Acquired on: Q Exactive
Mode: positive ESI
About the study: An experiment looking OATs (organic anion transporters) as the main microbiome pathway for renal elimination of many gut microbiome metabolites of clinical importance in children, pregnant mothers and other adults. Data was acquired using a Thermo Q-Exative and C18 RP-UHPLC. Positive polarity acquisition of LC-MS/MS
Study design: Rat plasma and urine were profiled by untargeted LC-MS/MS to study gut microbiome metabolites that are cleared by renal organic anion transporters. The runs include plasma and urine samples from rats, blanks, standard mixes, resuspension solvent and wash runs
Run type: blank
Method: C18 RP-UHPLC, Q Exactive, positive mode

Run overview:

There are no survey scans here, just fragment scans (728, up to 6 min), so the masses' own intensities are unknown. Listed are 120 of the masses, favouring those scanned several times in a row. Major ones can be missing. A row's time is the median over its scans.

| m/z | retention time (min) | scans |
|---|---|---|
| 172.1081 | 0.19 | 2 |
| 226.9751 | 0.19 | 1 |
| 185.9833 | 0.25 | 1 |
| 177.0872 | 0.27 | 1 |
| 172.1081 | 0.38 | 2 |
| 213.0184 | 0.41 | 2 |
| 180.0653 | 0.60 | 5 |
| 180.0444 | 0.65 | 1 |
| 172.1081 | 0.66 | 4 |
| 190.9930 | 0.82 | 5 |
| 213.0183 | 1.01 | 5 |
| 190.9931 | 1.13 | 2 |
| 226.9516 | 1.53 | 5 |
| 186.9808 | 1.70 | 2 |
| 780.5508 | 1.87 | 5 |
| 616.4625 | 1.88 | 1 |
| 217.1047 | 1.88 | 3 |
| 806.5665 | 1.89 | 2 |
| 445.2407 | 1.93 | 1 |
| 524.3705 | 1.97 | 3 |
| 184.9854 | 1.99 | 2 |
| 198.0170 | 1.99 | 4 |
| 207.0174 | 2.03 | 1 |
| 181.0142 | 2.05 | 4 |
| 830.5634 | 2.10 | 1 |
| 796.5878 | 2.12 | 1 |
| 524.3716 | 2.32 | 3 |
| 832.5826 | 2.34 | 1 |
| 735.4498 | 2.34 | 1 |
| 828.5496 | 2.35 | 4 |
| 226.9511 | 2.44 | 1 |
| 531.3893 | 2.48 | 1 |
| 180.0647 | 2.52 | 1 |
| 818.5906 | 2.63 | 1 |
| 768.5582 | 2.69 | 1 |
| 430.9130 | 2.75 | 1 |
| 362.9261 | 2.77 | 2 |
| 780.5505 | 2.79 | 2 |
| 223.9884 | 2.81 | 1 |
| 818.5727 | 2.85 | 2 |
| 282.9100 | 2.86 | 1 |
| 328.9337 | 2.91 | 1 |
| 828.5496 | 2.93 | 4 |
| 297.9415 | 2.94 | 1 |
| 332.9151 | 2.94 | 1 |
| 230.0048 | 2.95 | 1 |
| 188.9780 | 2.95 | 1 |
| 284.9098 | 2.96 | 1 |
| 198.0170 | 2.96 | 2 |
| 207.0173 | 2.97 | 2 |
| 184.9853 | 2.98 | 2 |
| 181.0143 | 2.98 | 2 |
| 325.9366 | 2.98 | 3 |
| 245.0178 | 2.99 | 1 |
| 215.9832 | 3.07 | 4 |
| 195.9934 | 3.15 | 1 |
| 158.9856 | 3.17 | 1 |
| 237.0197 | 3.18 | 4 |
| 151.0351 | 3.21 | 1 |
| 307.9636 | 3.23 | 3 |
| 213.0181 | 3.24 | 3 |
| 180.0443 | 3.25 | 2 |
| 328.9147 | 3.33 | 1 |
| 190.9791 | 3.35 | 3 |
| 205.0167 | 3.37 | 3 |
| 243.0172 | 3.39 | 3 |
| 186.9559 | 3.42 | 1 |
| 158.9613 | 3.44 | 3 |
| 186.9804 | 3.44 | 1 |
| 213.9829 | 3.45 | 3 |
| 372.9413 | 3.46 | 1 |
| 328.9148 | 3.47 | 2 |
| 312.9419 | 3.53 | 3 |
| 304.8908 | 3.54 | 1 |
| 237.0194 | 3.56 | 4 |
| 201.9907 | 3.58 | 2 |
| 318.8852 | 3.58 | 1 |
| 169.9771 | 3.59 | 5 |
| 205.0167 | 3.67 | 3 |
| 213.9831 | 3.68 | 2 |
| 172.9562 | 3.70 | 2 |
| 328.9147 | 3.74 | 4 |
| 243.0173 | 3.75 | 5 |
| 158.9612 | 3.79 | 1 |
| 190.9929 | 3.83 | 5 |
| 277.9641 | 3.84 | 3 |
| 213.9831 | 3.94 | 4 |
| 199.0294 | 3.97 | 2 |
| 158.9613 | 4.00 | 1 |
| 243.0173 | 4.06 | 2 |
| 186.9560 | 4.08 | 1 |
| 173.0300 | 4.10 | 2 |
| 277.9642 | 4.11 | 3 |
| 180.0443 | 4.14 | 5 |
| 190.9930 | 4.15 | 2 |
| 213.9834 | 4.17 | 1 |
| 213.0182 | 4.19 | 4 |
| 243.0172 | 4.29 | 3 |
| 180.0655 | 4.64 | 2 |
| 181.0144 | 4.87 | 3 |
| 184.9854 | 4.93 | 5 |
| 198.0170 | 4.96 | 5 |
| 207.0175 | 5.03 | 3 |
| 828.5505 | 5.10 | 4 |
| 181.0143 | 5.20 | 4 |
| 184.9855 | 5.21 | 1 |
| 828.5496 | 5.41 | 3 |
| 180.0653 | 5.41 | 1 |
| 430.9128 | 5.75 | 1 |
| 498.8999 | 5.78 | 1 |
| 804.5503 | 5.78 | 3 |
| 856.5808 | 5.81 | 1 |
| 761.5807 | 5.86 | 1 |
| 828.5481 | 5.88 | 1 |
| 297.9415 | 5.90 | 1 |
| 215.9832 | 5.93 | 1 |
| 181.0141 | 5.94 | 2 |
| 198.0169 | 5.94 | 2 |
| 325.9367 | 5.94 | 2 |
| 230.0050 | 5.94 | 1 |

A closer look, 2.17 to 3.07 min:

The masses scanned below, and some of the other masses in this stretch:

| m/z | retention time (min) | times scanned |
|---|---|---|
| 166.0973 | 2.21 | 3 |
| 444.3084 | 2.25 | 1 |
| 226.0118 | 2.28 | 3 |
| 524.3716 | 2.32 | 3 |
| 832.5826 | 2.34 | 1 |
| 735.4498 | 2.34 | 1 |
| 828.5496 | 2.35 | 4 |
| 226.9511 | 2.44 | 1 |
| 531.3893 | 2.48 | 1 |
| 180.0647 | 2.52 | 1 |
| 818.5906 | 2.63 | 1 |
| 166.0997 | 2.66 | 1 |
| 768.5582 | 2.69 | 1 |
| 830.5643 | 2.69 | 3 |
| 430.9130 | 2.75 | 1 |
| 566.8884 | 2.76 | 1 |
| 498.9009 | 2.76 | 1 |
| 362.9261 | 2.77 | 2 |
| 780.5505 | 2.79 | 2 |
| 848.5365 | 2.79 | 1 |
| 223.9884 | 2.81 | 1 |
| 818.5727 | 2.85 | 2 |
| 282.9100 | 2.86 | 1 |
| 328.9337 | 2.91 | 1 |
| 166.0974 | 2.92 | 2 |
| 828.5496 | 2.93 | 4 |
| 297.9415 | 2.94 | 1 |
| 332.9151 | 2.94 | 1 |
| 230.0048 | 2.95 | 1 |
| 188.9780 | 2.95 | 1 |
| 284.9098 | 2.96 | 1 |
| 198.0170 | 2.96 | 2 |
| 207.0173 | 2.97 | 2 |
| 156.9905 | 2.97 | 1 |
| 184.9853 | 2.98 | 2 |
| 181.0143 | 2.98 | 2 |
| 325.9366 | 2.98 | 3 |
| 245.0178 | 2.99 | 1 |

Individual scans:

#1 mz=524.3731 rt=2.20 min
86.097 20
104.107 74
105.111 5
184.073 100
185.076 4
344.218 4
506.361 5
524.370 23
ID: Level 3: LPC 18:0 | C26H54NO7P | [M+H]+.
Fragment ions:
- 86.097 = C5H12N+
- 104.107 = C5H14NO+
- 184.073 = C5H15NO4P+
- 506.361 = C26H53NO6P+ (H2O lost)
- 524.370 = C26H55NO7P+ (precursor)

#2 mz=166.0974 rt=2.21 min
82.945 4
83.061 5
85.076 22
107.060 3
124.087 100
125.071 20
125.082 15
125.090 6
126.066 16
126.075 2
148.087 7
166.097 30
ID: Likely formula C8H11N3O ([M+H]+, ion C8H12N3O+). Confidence 0.87.
Fragment ions:
- 83.061 = C4H7N2+ (C4H5NO lost)
- 85.076 = C4H9N2+ (C4H3NO lost)
- 124.087 = C6H10N3+ (C2H2O lost)
- 125.071 = C6H9N2O+ (C2H3N lost)
- 126.066 = C5H8N3O+ (C3H4 lost)
- 148.087 = C8H10N3+ (H2O lost)
- 166.097 = C8H12N3O+ (precursor)
Structure candidates for C8H11N3O [M+H]+, most likely first:
- N-(2,5-dimethylpyrimidin-4-yl)acetamide, CC(=O)Nc1nc(C)ncc1C (in silico) (0.09)
- CC(=O)Nc1cnc(C)nc1C (in silico) (0.04)
- CC(=O)Nc1nc(C)cnc1C (in silico) (0.04)
- other (0.83)

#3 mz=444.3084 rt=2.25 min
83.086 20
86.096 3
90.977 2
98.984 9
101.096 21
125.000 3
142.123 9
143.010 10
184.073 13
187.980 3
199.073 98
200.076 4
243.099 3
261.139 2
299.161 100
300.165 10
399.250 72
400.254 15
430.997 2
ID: Likely formula C20H43O7P ([M+NH4]+, ion C20H47NO7P+). Confidence 0.84.
Fragment ions:
- 83.086 = C6H11+
- 98.984 = H4O4P+
- 101.096 = C6H13O+
- 143.010 = C2H8O5P+
- 184.073 = C5H15NO4P+
- 199.073 = C6H16O5P+
- 299.161 = C12H28O6P+
- 399.250 = C18H40O7P+ (C2H7N lost)
Structure candidates for C20H43O7P [M+NH4]+, most likely first:
- CCCCCCOCCOP(=O)(OCCOCCCC)OCCOCCCC (in silico) (0.10)
- other (0.90)

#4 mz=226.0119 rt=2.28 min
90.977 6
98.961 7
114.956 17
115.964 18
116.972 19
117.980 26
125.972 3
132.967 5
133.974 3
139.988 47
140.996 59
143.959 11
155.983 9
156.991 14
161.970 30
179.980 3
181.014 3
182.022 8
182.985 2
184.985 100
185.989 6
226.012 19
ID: Reads as inorganic or metal-containing ion. Confidence 0.80.

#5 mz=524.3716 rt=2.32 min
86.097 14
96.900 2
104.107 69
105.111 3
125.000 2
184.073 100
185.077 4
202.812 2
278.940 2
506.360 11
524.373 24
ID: lysophosphatidylcholine; LPC 18:0; C26H54NO7P; [M+H]+.
Fragment ions:
- 86.097 = C5H12N+
- 104.107 = C5H14NO+
- 184.073 = C5H15NO4P+
- 506.360 = C26H53NO6P+ (H2O lost)
- 524.373 = C26H55NO7P+ (precursor)

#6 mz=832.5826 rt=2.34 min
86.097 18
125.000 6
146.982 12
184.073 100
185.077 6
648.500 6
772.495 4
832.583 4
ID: Likely formula C48H82NO8P ([M+H]+, ion C48H83NO8P+). Confidence 0.98. Class: Glycerophospholipids.
Fragment ions:
- 86.097 = C5H12N+
- 125.000 = C2H6O4P+
- 184.073 = C5H15NO4P+
- 648.500 = C42H66NO4+
- 832.583 = C48H83NO8P+ (precursor)

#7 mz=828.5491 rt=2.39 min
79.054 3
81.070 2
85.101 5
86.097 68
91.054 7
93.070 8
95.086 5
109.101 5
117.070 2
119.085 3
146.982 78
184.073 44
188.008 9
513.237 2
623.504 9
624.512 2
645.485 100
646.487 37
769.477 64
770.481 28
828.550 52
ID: Likely formula C46H80NO8P ([M+Na]+, ion C46H80NNaO8P+). Confidence 0.82. Class: Glycerophospholipids.
Fragment ions:
- 85.101 = C6H13+
- 86.097 = C5H12N+
- 91.054 = C7H7+
- 93.070 = C7H9+
- 95.086 = C7H11+
- 109.101 = C8H13+
- 146.982 = C2H5NaO4P+
- 188.008 = C4H8NNaO4P+
- 769.477 = C43H71NaO8P+ (C3H9N lost)
- 828.550 = C46H80NNaO8P+ (precursor)

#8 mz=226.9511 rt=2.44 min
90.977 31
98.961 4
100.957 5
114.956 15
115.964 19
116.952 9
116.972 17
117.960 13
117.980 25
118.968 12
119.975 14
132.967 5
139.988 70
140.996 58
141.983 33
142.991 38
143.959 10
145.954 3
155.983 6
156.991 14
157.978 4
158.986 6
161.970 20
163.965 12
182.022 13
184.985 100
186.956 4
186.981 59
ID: Reads as salt cluster ion. Confidence 0.80.

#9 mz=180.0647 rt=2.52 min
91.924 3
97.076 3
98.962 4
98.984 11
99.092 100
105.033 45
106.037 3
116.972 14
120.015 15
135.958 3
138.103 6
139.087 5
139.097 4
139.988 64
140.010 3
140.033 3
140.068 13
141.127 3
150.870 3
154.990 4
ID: Ion formula C9H10NO3+; adduct and structure open. Much of the strong signal is not assigned to this ion.

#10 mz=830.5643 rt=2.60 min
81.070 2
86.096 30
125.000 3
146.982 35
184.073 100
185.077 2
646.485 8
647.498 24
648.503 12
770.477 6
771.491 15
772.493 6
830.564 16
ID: Ion formula C46H82NNaO8P+; adduct and structure open. Confidence 0.92. Class: Glycerophospholipids.
Fragment ions:
- 86.096 = C5H12N+
- 146.982 = C2H5NaO4P+
- 771.491 = C43H73NaO8P+ (C3H9N lost)
- 830.564 = C46H82NNaO8P+ (precursor)

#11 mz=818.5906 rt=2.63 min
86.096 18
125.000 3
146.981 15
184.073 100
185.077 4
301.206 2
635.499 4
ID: A weak lead: PC 36:2;O2, C44H84NO10P, [M+H]+. Confidence 0.61.
Fragment ions:
- 86.096 = C5H12N+
- 184.073 = C5H15NO4P+

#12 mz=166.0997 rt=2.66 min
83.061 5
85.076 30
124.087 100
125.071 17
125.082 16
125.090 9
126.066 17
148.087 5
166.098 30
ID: Likely formula C8H11N3O ([M+H]+, ion C8H12N3O+). Confidence 0.86.
Fragment ions:
- 83.061 = C4H7N2+ (C4H5NO lost)
- 85.076 = C4H9N2+ (C4H3NO lost)
- 124.087 = C6H10N3+ (C2H2O lost)
- 125.071 = C6H9N2O+ (C2H3N lost)
- 126.066 = C5H8N3O+ (C3H4 lost)
- 148.087 = C8H10N3+ (H2O lost)
- 166.098 = C8H12N3O+ (precursor)

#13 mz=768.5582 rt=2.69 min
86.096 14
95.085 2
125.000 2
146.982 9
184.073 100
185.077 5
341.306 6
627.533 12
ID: Ion formula C43H79NO8P+; adduct and structure open. Confidence 0.95.
Fragment ions:
- 86.096 = C5H12N+
- 184.073 = C5H15NO4P+
- 341.306 = C21H41O3+
- 627.533 = C41H71O4+

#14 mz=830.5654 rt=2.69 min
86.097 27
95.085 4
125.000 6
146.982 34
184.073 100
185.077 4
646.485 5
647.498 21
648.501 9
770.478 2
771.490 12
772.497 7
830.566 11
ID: Ion formula C46H82NNaO8P+; adduct and structure open. Confidence 0.92.
Fragment ions:
- 86.097 = C5H12N+
- 95.085 = C7H11+
- 146.982 = C2H5NaO4P+
- 771.490 = C43H73NaO8P+ (C3H9N lost)
- 830.566 = C46H82NNaO8P+ (precursor)

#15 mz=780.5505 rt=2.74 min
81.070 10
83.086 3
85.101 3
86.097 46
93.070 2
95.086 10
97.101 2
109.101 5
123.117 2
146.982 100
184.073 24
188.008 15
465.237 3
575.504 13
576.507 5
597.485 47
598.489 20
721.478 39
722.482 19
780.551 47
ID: Ion formula C42H80NNaO8P+; adduct and structure open. Confidence 0.99.
Fragment ions:
- 81.070 = C6H9+
- 86.097 = C5H12N+
- 95.086 = C7H11+
- 109.101 = C8H13+
- 146.982 = C2H5NaO4P+
- 188.008 = C4H8NNaO4P+
- 721.478 = C39H71NaO8P+ (C3H9N lost)
- 780.551 = C42H80NNaO8P+ (precursor)

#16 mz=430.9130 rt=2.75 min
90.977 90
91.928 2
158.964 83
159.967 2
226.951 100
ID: Reads as salt cluster ion. Confidence 0.84.

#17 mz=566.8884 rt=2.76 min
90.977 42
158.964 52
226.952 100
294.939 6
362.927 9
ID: Reads as salt cluster ion. Confidence 0.80.

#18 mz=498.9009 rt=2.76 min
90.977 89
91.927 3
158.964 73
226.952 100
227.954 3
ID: Reads as salt cluster ion. Confidence 0.96.

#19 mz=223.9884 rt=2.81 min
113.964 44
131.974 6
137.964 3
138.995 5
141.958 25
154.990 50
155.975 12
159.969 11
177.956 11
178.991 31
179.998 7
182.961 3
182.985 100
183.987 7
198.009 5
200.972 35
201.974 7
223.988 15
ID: Reads as inorganic or metal-containing ion. Confidence 0.80.

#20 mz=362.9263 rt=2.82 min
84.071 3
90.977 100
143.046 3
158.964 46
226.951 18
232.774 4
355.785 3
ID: Reads as salt cluster ion. Confidence 0.80.

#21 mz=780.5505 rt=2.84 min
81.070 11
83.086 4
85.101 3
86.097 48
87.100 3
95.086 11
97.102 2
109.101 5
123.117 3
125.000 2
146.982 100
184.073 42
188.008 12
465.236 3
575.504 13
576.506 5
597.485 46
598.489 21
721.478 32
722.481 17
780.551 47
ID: Ion formula C42H80NNaO8P+; adduct and structure open. Confidence 0.99. Class: Glycerophospholipids.
Fragment ions:
- 81.070 = C6H9+
- 86.097 = C5H12N+
- 95.086 = C7H11+
- 109.101 = C8H13+
- 146.982 = C2H5NaO4P+
- 188.008 = C4H8NNaO4P+
- 721.478 = C39H71NaO8P+ (C3H9N lost)
- 780.551 = C42H80NNaO8P+ (precursor)

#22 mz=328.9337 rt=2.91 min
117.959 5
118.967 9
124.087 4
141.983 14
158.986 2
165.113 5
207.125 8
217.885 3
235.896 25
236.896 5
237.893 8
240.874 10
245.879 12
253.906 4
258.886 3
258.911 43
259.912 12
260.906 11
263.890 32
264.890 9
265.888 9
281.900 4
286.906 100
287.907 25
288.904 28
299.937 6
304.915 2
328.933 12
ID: Reads as inorganic or metal-containing ion. Confidence 0.80.

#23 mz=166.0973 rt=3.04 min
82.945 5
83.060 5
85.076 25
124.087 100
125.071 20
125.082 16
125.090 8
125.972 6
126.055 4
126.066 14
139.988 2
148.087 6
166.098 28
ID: Likely formula C8H11N3O ([M+H]+, ion C8H12N3O+). Confidence 0.86.
Fragment ions:
- 83.060 = C4H7N2+ (C4H5NO lost)
- 85.076 = C4H9N2+ (C4H3NO lost)
- 124.087 = C6H10N3+ (C2H2O lost)
- 125.071 = C6H9N2O+ (C2H3N lost)
- 126.066 = C5H8N3O+ (C3H4 lost)
- 148.087 = C8H10N3+ (H2O lost)
- 166.098 = C8H12N3O+ (precursor)
Structure candidates for C8H11N3O [M+H]+, most likely first:
- N-(2,5-dimethylpyrimidin-4-yl)acetamide, CC(=O)Nc1nc(C)ncc1C (in silico) (0.09)
- CC(=O)Nc1cnc(C)nc1C (in silico) (0.04)
- CC(=O)Nc1nc(C)cnc1C (in silico) (0.04)
- other (0.83)

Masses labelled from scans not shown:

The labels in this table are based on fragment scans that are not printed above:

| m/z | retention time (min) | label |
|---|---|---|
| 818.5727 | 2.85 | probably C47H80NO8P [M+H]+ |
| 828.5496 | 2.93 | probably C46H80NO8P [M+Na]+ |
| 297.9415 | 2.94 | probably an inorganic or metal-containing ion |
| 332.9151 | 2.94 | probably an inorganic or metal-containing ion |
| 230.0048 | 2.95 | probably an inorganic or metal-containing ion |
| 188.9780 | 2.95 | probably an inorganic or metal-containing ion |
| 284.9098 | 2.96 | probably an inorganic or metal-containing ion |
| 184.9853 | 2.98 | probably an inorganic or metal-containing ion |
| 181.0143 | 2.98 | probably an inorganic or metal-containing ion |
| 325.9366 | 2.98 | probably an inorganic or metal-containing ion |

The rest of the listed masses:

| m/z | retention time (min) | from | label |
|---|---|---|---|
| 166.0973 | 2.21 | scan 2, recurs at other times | probably C8H11N3O [M+H]+ (perhaps background, or a peak's tail) |
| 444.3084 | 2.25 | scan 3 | probably C20H43O7P [M+NH4]+ |
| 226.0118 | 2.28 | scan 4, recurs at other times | probably an inorganic or metal-containing ion (perhaps background, or a peak's tail) |
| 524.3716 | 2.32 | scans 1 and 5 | LPC 18:0, C26H54NO7P [M+H]+ |
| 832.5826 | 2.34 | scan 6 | probably C48H82NO8P [M+H]+ |
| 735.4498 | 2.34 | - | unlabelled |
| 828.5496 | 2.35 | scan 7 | probably C46H80NO8P [M+Na]+ |
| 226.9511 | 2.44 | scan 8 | probably a salt cluster ion |
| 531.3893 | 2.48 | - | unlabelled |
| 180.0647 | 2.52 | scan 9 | probably C9H10NO3+ (the spectrum may be mixed) |
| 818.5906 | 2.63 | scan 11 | tentatively PC 36:2;O2, C44H84NO10P [M+H]+ |
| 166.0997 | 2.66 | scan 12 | probably C8H11N3O [M+H]+ |
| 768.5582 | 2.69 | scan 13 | C43H79NO8P+ |
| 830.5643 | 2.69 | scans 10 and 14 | C46H82NNaO8P+ |
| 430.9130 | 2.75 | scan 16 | probably a salt cluster ion |
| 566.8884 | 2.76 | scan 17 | probably a salt cluster ion |
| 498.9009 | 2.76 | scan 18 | probably a salt cluster ion |
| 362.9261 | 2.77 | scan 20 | probably a salt cluster ion |
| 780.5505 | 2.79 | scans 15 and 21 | C42H80NNaO8P+ |
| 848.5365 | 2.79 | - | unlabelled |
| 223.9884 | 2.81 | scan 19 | probably an inorganic or metal-containing ion |
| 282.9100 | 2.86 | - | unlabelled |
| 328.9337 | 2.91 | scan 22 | probably an inorganic or metal-containing ion |
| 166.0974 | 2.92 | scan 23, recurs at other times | probably C8H11N3O [M+H]+ (perhaps background, or a peak's tail) |
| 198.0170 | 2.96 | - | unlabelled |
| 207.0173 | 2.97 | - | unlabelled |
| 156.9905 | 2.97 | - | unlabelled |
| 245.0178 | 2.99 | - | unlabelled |